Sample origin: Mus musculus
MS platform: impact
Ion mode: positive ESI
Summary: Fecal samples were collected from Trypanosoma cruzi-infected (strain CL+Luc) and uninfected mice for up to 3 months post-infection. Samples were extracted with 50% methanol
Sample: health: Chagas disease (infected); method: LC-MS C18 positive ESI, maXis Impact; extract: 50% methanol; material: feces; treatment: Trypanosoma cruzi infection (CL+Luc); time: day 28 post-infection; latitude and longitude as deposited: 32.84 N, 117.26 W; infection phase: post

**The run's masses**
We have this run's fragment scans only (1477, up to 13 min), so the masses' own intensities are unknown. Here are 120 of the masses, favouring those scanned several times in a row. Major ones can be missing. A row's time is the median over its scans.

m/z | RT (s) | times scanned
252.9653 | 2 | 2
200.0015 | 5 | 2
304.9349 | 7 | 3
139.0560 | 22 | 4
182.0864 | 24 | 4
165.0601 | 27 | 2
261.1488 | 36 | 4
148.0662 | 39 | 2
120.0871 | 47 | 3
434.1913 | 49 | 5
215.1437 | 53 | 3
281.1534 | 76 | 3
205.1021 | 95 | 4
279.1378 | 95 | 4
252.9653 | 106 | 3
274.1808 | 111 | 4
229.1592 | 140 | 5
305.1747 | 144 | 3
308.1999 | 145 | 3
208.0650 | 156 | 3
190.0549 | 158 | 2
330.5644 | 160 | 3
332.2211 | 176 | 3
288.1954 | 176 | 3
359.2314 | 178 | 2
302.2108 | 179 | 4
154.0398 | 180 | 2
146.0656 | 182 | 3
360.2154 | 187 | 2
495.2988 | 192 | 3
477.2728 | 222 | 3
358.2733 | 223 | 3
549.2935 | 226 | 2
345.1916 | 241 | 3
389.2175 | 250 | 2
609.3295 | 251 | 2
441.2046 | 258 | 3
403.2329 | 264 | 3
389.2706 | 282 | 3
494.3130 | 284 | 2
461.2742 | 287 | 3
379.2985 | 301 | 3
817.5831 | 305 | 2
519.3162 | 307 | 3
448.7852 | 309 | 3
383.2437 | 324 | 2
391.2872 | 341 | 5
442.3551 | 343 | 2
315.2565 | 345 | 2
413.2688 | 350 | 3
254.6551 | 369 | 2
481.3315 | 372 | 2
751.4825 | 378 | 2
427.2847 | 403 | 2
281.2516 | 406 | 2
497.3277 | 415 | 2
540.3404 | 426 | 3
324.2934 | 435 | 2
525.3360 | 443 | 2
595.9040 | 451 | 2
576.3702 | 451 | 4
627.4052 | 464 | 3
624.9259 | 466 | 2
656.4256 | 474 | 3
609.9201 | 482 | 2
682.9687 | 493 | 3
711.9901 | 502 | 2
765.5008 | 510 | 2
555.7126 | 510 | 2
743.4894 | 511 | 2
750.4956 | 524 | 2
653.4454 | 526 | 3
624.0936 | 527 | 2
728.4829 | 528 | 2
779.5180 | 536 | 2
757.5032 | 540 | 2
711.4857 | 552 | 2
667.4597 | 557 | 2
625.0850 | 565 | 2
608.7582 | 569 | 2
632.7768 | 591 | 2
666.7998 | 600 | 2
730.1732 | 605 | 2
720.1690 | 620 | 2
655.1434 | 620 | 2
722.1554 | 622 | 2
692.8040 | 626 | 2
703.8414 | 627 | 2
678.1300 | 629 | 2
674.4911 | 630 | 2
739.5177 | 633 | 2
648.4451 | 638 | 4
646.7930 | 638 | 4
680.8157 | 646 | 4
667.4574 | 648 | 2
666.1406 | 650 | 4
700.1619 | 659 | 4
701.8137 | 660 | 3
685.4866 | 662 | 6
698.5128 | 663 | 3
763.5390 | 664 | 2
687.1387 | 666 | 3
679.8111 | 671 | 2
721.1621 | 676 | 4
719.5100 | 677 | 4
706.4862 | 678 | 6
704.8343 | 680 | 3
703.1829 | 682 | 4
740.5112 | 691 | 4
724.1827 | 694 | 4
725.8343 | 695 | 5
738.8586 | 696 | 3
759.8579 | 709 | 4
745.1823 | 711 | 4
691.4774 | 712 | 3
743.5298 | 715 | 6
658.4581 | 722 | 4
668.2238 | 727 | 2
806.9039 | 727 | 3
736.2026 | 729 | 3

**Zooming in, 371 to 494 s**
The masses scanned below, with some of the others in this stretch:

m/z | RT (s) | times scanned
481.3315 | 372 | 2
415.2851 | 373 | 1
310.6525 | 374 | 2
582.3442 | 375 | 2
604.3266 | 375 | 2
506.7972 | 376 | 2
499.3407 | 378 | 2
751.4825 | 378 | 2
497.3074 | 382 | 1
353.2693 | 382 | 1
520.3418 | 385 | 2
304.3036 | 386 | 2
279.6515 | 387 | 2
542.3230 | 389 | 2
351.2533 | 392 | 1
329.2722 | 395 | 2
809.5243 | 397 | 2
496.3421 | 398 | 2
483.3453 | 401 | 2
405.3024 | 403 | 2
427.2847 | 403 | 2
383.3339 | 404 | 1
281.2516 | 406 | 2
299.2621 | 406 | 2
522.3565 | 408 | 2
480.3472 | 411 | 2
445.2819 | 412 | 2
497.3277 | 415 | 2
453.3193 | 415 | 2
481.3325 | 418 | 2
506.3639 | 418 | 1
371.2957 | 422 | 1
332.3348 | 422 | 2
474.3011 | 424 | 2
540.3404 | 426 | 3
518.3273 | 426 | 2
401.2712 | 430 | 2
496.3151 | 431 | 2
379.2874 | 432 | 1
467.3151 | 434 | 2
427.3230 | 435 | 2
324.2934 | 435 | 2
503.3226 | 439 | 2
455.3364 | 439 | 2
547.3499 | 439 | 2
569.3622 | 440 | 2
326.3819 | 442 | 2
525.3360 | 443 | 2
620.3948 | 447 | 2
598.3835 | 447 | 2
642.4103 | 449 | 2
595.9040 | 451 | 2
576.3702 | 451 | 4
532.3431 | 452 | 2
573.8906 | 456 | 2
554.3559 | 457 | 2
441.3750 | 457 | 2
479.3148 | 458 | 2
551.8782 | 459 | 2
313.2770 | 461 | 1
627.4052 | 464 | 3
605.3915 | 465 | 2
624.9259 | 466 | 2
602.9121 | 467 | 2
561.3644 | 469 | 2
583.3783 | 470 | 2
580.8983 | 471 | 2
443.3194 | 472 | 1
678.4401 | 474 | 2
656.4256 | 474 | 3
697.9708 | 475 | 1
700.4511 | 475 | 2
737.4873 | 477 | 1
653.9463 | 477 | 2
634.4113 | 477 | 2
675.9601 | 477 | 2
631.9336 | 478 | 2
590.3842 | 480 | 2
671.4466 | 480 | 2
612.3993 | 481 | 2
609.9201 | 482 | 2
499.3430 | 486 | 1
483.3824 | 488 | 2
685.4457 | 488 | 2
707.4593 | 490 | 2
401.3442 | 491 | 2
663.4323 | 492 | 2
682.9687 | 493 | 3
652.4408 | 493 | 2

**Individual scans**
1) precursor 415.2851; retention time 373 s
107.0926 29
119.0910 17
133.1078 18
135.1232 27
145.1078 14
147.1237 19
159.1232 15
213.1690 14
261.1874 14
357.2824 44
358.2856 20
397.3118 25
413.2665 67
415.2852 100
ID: Ion formula probably C24H40NaO4+.

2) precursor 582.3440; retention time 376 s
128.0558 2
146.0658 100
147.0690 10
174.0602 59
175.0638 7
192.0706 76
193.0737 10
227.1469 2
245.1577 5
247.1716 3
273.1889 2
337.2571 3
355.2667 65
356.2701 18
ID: Composition C34H48NO7+; not identified further. A better scan would help confirm this.

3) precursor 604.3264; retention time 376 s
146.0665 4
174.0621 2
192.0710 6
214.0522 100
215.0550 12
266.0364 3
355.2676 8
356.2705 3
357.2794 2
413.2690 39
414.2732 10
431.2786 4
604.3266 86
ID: Ion formula probably C34H47NNaO7+. Estimated probability 0.64.
Ranked candidates for C34H47NO7 [M+Na]+:
- CC(CCC(=O)O)C1CCC2C3C(O)CC4CC(OC(=O)CC5C(=O)Nc6ccccc65)CCC4(C)C3CC(O)C12C (in silico): 23%
- not listed: 77%
Annotated peaks:
- 214.0522 = C12H8NO3+
- 355.2676 = C24H35O2+
- 604.3266 = precursor

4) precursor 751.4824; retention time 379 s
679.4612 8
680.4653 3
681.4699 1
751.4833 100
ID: Ion formula probably C36H72NaO14+. This ion alone may not settle the call. Estimated probability 0.78.

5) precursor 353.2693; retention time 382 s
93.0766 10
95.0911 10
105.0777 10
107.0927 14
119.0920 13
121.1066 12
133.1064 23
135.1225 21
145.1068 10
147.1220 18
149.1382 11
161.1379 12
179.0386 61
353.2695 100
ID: Ion formula probably C21H37O4+. A better scan would help confirm this. Much of the strong signal is not assigned to this ion.

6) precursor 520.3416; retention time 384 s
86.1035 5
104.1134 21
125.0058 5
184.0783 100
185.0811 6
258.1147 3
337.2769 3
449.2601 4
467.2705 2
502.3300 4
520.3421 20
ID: Ion C26H51NO7P+, likely [M+H]+ of C26H50NO7P; structure open. Estimated probability 0.94. Class: Glycerophospholipids.
Annotated peaks:
- 184.0783 = C12H10NO+
- 502.3300 = C26H49NO6P+ (loss of H2O)
- 520.3421 = precursor

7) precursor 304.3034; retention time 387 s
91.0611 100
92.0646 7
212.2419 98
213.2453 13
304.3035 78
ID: Ion formula probably C21H38N+. A better scan would help confirm this. Much of the strong signal is not assigned to this ion.

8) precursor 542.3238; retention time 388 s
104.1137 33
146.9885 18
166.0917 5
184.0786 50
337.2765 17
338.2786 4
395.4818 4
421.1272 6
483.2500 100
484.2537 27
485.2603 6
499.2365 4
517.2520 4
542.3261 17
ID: Elutes with scan 6, and together they fit one molecule, C26H50NO7P, as [M+H]+ there and [M+Na]+ here. So this ion is probably C26H50NNaO7P+.
Annotated peaks:
- 184.0786 = C12H10NO+
- 483.2500 = C23H41NaO7P+ (loss of C3H9N)

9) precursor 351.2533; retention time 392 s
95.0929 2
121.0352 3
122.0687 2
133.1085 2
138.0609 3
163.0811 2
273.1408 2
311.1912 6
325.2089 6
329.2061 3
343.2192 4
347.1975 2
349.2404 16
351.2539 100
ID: Composition C19H36NaO4+; not identified further. This ion alone may not settle the call.

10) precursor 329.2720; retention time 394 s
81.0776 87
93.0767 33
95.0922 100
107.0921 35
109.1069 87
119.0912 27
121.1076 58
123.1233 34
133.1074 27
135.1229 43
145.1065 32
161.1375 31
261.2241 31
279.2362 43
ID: Composition C19H37O4+; not identified further. Much of the strong signal is not assigned to this ion.

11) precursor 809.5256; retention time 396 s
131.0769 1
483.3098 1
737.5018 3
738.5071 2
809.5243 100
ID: Ion formula probably C39H78NaO15+. This ion alone may not settle the call.

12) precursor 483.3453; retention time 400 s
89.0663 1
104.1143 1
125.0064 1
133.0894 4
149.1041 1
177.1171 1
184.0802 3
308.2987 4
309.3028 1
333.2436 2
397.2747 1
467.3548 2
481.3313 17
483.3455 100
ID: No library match. Formula candidates: C26H47N2O6+ 0.17.

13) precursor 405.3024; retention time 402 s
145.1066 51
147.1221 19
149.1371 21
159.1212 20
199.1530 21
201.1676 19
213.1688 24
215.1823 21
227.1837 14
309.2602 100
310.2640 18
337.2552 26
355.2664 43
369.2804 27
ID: Composition C25H41O4+; not identified further. A better scan would help confirm this.

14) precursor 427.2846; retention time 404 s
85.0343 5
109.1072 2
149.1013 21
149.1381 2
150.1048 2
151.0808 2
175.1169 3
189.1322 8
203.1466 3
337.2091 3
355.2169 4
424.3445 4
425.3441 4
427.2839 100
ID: Ion formula probably C25H40NaO4+. This ion alone may not settle the call.

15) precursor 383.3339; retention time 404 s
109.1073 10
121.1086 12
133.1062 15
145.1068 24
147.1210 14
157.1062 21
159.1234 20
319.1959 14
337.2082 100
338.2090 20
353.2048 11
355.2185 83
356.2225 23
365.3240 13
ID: Ion formula probably C27H43O+. A better scan would help confirm this. Much of the strong signal is not assigned to this ion.

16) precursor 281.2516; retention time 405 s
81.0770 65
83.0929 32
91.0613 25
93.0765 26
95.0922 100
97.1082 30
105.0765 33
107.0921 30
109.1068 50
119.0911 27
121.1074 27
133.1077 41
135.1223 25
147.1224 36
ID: Composition C18H33O2+; not identified further. Much of the strong signal is not assigned to this ion.

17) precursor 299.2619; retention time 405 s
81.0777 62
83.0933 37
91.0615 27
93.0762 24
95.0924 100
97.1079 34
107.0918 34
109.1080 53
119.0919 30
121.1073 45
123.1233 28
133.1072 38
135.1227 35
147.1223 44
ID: Composition C18H35O3+; not identified further. This ion alone may not settle the call. Much of the strong signal is not assigned to this ion.

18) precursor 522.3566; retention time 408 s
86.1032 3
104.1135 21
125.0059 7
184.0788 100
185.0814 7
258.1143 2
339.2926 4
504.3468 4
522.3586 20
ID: Composition C26H53NO7P+; not identified further. A better scan would help confirm this. Much of the strong signal is not assigned to this ion.

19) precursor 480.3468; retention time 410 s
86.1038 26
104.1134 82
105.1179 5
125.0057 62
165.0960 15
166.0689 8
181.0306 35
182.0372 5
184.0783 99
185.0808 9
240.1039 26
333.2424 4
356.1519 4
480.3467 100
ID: Composition C24H51NO6P+; not identified further. Much of the strong signal is not assigned to this ion.

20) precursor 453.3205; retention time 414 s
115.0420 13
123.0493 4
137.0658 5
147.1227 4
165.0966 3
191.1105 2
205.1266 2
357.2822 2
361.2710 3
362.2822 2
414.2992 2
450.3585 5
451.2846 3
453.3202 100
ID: Composition C24H46NaO6+; not identified further. A better scan would help confirm this.

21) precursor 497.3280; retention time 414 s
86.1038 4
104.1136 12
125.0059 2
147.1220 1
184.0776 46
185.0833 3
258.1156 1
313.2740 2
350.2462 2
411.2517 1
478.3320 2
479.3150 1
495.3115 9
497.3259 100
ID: Ion formula probably C29H46NaO5+. A better scan would help confirm this.

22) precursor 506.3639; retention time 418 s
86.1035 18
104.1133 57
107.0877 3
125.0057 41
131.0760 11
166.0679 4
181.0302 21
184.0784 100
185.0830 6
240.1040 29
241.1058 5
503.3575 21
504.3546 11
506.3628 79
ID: Composition C26H53NO6P+; not identified further. A better scan would help confirm this.

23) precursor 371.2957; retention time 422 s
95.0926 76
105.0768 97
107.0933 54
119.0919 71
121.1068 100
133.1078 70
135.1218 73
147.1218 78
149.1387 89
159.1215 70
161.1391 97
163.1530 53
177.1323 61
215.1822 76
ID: Composition C25H39O2+; not identified further. Much of the strong signal is not assigned to this ion.

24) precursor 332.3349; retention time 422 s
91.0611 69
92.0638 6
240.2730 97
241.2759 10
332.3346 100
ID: Composition C23H42N+; not identified further. A better scan would help confirm this. Much of the strong signal is not assigned to this ion.

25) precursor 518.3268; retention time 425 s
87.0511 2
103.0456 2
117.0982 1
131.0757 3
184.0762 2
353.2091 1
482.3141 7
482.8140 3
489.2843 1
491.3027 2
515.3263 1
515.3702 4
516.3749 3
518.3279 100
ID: Ion formula probably C26H49NO7P+. A better scan would help confirm this.

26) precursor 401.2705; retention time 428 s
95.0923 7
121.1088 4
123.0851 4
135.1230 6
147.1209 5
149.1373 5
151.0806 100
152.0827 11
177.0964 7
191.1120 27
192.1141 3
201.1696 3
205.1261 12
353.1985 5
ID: Ion formula probably C23H38NaO4+. This ion alone may not settle the call. Much of the strong signal is not assigned to this ion.

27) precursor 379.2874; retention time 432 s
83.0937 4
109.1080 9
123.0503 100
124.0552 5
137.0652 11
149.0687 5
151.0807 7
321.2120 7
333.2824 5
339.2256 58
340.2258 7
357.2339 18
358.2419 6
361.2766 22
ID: Ion C23H39O4+, likely [M+H]+ of C23H38O4; structure open. Much of the strong signal is not assigned to this ion.

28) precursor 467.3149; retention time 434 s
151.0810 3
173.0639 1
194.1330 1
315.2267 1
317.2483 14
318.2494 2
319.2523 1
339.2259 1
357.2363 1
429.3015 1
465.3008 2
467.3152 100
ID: Ion formula probably C28H44NaO4+. A better scan would help confirm this. Estimated probability 0.79.

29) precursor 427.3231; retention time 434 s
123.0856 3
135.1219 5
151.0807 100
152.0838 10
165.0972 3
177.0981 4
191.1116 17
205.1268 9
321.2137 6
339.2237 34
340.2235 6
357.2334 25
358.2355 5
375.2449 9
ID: Ion C28H43O3+, likely [M+H]+ of C28H42O3; structure open. Much of the strong signal is not assigned to this ion.

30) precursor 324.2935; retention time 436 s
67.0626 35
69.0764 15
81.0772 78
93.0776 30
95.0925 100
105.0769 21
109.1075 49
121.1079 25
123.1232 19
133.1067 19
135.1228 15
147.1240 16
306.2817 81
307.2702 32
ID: Ion formula probably C20H38NO2+. A better scan would help confirm this. Much of the strong signal is not assigned to this ion.

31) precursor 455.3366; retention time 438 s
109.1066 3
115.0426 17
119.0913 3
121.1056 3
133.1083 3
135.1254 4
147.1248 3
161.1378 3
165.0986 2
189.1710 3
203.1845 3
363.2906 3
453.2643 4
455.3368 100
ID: Ion formula probably C24H48NaO6+. A better scan would help confirm this.

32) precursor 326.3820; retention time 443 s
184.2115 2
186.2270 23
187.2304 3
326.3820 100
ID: Ion formula probably C22H48N+. A better scan would help confirm this.

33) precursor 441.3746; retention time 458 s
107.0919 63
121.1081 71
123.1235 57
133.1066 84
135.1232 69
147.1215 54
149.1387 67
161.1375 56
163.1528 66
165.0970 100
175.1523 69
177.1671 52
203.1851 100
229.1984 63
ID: Composition C30H49O2+; not identified further. A better scan would help confirm this. Much of the strong signal is not assigned to this ion.

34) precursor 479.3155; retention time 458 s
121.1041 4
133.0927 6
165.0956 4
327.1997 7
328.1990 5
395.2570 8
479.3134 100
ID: Ion formula probably C29H44NaO4+. A better scan would help confirm this.

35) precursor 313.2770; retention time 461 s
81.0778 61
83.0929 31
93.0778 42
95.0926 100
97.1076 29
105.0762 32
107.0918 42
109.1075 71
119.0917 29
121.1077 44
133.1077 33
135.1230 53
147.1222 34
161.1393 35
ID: Ion formula probably C19H37O3+. A better scan would help confirm this. Much of the strong signal is not assigned to this ion.

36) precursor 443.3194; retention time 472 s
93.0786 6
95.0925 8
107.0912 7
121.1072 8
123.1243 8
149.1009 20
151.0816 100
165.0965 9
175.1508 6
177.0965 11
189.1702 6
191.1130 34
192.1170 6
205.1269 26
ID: Ion formula probably C28H43O4+. A better scan would help confirm this. Much of the strong signal is not assigned to this ion.

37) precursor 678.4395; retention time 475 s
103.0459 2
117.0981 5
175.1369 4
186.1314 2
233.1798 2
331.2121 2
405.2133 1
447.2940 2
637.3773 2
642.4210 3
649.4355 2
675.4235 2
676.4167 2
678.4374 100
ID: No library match. No confident formula. Mass differences fit 2 H2O to 642.4210.

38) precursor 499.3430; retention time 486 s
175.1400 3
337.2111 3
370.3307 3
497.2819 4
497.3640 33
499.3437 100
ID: Ion formula probably C29H48NaO5+. A better scan would help confirm this.

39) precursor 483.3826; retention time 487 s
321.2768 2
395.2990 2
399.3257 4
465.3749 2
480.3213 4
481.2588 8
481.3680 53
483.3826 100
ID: Ion formula probably C30H52NaO3+. A better scan would help confirm this.

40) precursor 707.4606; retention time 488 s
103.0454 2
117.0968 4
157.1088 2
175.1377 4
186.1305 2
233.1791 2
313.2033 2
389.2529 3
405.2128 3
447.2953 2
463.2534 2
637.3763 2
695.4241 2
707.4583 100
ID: Ion formula probably C34H68NaO13+. A better scan would help confirm this.

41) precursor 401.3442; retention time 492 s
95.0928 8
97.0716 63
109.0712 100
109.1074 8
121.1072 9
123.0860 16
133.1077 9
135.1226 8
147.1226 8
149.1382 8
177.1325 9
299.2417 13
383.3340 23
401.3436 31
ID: Ion C27H45O2+, likely [M+H]+ of C27H44O2; structure open. Much of the strong signal is not assigned to this ion.

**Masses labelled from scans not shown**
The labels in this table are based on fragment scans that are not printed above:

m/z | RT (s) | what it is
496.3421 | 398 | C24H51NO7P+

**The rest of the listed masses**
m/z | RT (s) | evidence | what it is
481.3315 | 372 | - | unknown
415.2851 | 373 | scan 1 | tentatively C24H40NaO4+
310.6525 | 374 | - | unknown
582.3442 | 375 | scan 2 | probably C34H48NO7+
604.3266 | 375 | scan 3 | tentatively C34H47NNaO7+
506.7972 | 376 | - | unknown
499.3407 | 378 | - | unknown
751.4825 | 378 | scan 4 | tentatively C36H72NaO14+
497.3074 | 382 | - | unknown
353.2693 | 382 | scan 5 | tentatively C21H37O4+ (the spectrum may be mixed)
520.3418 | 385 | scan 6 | probably C26H50NO7P [M+H]+
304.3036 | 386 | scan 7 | tentatively C21H38N+ (the spectrum may be mixed)
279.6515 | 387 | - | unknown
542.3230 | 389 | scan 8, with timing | probably [M+Na]+ of the molecule that gives 520.3418 (C26H50NO7P)
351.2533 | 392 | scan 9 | probably C19H36NaO4+
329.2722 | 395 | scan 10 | probably C19H37O4+ (the spectrum may be mixed)
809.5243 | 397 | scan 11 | tentatively C39H78NaO15+
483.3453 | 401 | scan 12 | unknown
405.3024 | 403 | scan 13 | probably C25H41O4+
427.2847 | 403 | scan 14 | tentatively C25H40NaO4+
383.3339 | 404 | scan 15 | tentatively C27H43O+ (the spectrum may be mixed)
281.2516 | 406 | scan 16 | probably C18H33O2+ (the spectrum may be mixed)
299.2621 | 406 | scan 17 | probably C18H35O3+ (the spectrum may be mixed)
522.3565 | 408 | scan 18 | probably C26H53NO7P+ (the spectrum may be mixed)
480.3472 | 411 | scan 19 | probably C24H51NO6P+ (the spectrum may be mixed)
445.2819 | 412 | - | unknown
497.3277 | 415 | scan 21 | tentatively C29H46NaO5+
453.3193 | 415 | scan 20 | probably C24H46NaO6+
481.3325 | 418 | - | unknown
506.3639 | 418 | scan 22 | probably C26H53NO6P+
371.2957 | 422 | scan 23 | probably C25H39O2+ (the spectrum may be mixed)
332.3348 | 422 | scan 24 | probably C23H42N+ (the spectrum may be mixed)
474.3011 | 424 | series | probably a PEG-type polymer or detergent, one of a series with steps of C2H4O
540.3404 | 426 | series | probably a PEG-type polymer or detergent, one of a series with steps of C2H4O
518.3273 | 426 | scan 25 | tentatively C26H49NO7P+, in a PEG-type series, so probably a contaminant
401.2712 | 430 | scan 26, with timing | probably [M+Na]+ of the molecule that gives 379.2874 (C23H38O4)
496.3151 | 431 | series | probably a PEG-type polymer or detergent, one of a series with steps of C2H4O
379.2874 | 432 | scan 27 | probably C23H38O4 [M+H]+ (the spectrum may be mixed)
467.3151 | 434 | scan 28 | tentatively C28H44NaO4+
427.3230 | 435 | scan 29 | probably C28H42O3 [M+H]+ (the spectrum may be mixed)
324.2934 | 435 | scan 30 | tentatively C20H38NO2+ (the spectrum may be mixed)
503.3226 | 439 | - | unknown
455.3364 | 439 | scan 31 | tentatively C24H48NaO6+
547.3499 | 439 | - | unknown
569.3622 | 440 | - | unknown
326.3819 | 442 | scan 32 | tentatively C22H48N+
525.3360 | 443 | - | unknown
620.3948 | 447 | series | probably a PEG-type polymer or detergent, one of a series with steps of C2H4O
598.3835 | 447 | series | probably a PEG-type polymer or detergent, one of a series with steps of C2H4O
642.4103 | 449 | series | probably a PEG-type polymer or detergent, one of a series with steps of C2H4O
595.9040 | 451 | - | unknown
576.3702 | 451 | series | probably a PEG-type polymer or detergent, one of a series with steps of C2H4O
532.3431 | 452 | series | probably a PEG-type polymer or detergent, one of a series with steps of C2H4O
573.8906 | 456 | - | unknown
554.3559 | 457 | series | probably a PEG-type polymer or detergent, one of a series with steps of C2H4O
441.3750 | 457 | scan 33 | probably C30H49O2+ (the spectrum may be mixed)
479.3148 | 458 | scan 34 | tentatively C29H44NaO4+
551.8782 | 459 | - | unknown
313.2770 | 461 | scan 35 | tentatively C19H37O3+ (the spectrum may be mixed)
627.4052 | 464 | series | probably a PEG-type polymer or detergent, one of a series with steps of C2H4O
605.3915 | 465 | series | probably a PEG-type polymer or detergent, one of a series with steps of C2H4O
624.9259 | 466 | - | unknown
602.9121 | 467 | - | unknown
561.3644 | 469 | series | probably a PEG-type polymer or detergent, one of a series with steps of C2H4O
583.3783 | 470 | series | probably a PEG-type polymer or detergent, one of a series with steps of C2H4O
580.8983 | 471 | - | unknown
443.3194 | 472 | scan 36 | tentatively C28H43O4+ (the spectrum may be mixed)
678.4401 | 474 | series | probably a PEG-type polymer or detergent, one of a series with steps of C2H4O
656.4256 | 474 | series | probably a PEG-type polymer or detergent, one of a series with steps of C2H4O
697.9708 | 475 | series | probably a PEG-type polymer or detergent, one of a series with steps of C2H4O
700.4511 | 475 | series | probably a PEG-type polymer or detergent, one of a series with steps of C2H4O
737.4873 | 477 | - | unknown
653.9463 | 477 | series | probably a PEG-type polymer or detergent, one of a series with steps of C2H4O
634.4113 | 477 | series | probably a PEG-type polymer or detergent, one of a series with steps of C2H4O
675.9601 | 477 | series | probably a PEG-type polymer or detergent, one of a series with steps of C2H4O
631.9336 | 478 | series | probably a PEG-type polymer or detergent, one of a series with steps of C2H4O
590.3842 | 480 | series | probably a PEG-type polymer or detergent, one of a series with steps of C2H4O
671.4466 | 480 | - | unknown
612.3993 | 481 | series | probably a PEG-type polymer or detergent, one of a series with steps of C2H4O
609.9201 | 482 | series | probably a PEG-type polymer or detergent, one of a series with steps of C2H4O
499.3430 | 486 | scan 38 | tentatively C29H48NaO5+
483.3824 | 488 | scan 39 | tentatively C30H52NaO3+
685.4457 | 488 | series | probably a PEG-type polymer or detergent, one of a series with steps of C2H4O
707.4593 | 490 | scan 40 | tentatively C34H68NaO13+, in a PEG-type series, so probably a contaminant
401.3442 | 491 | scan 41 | probably C27H44O2 [M+H]+ (the spectrum may be mixed)
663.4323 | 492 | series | probably a PEG-type polymer or detergent, one of a series with steps of C2H4O
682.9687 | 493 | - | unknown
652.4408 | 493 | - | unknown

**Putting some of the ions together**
- At 385 s, 2 masses probably come from one molecule, C26H50NO7P: 520.3418 [M+H]+ and 542.3230 [M+Na]+.
- At 432 s, 2 masses probably come from one molecule, C23H38O4: 379.2874 [M+H]+ and 401.2712 [M+Na]+.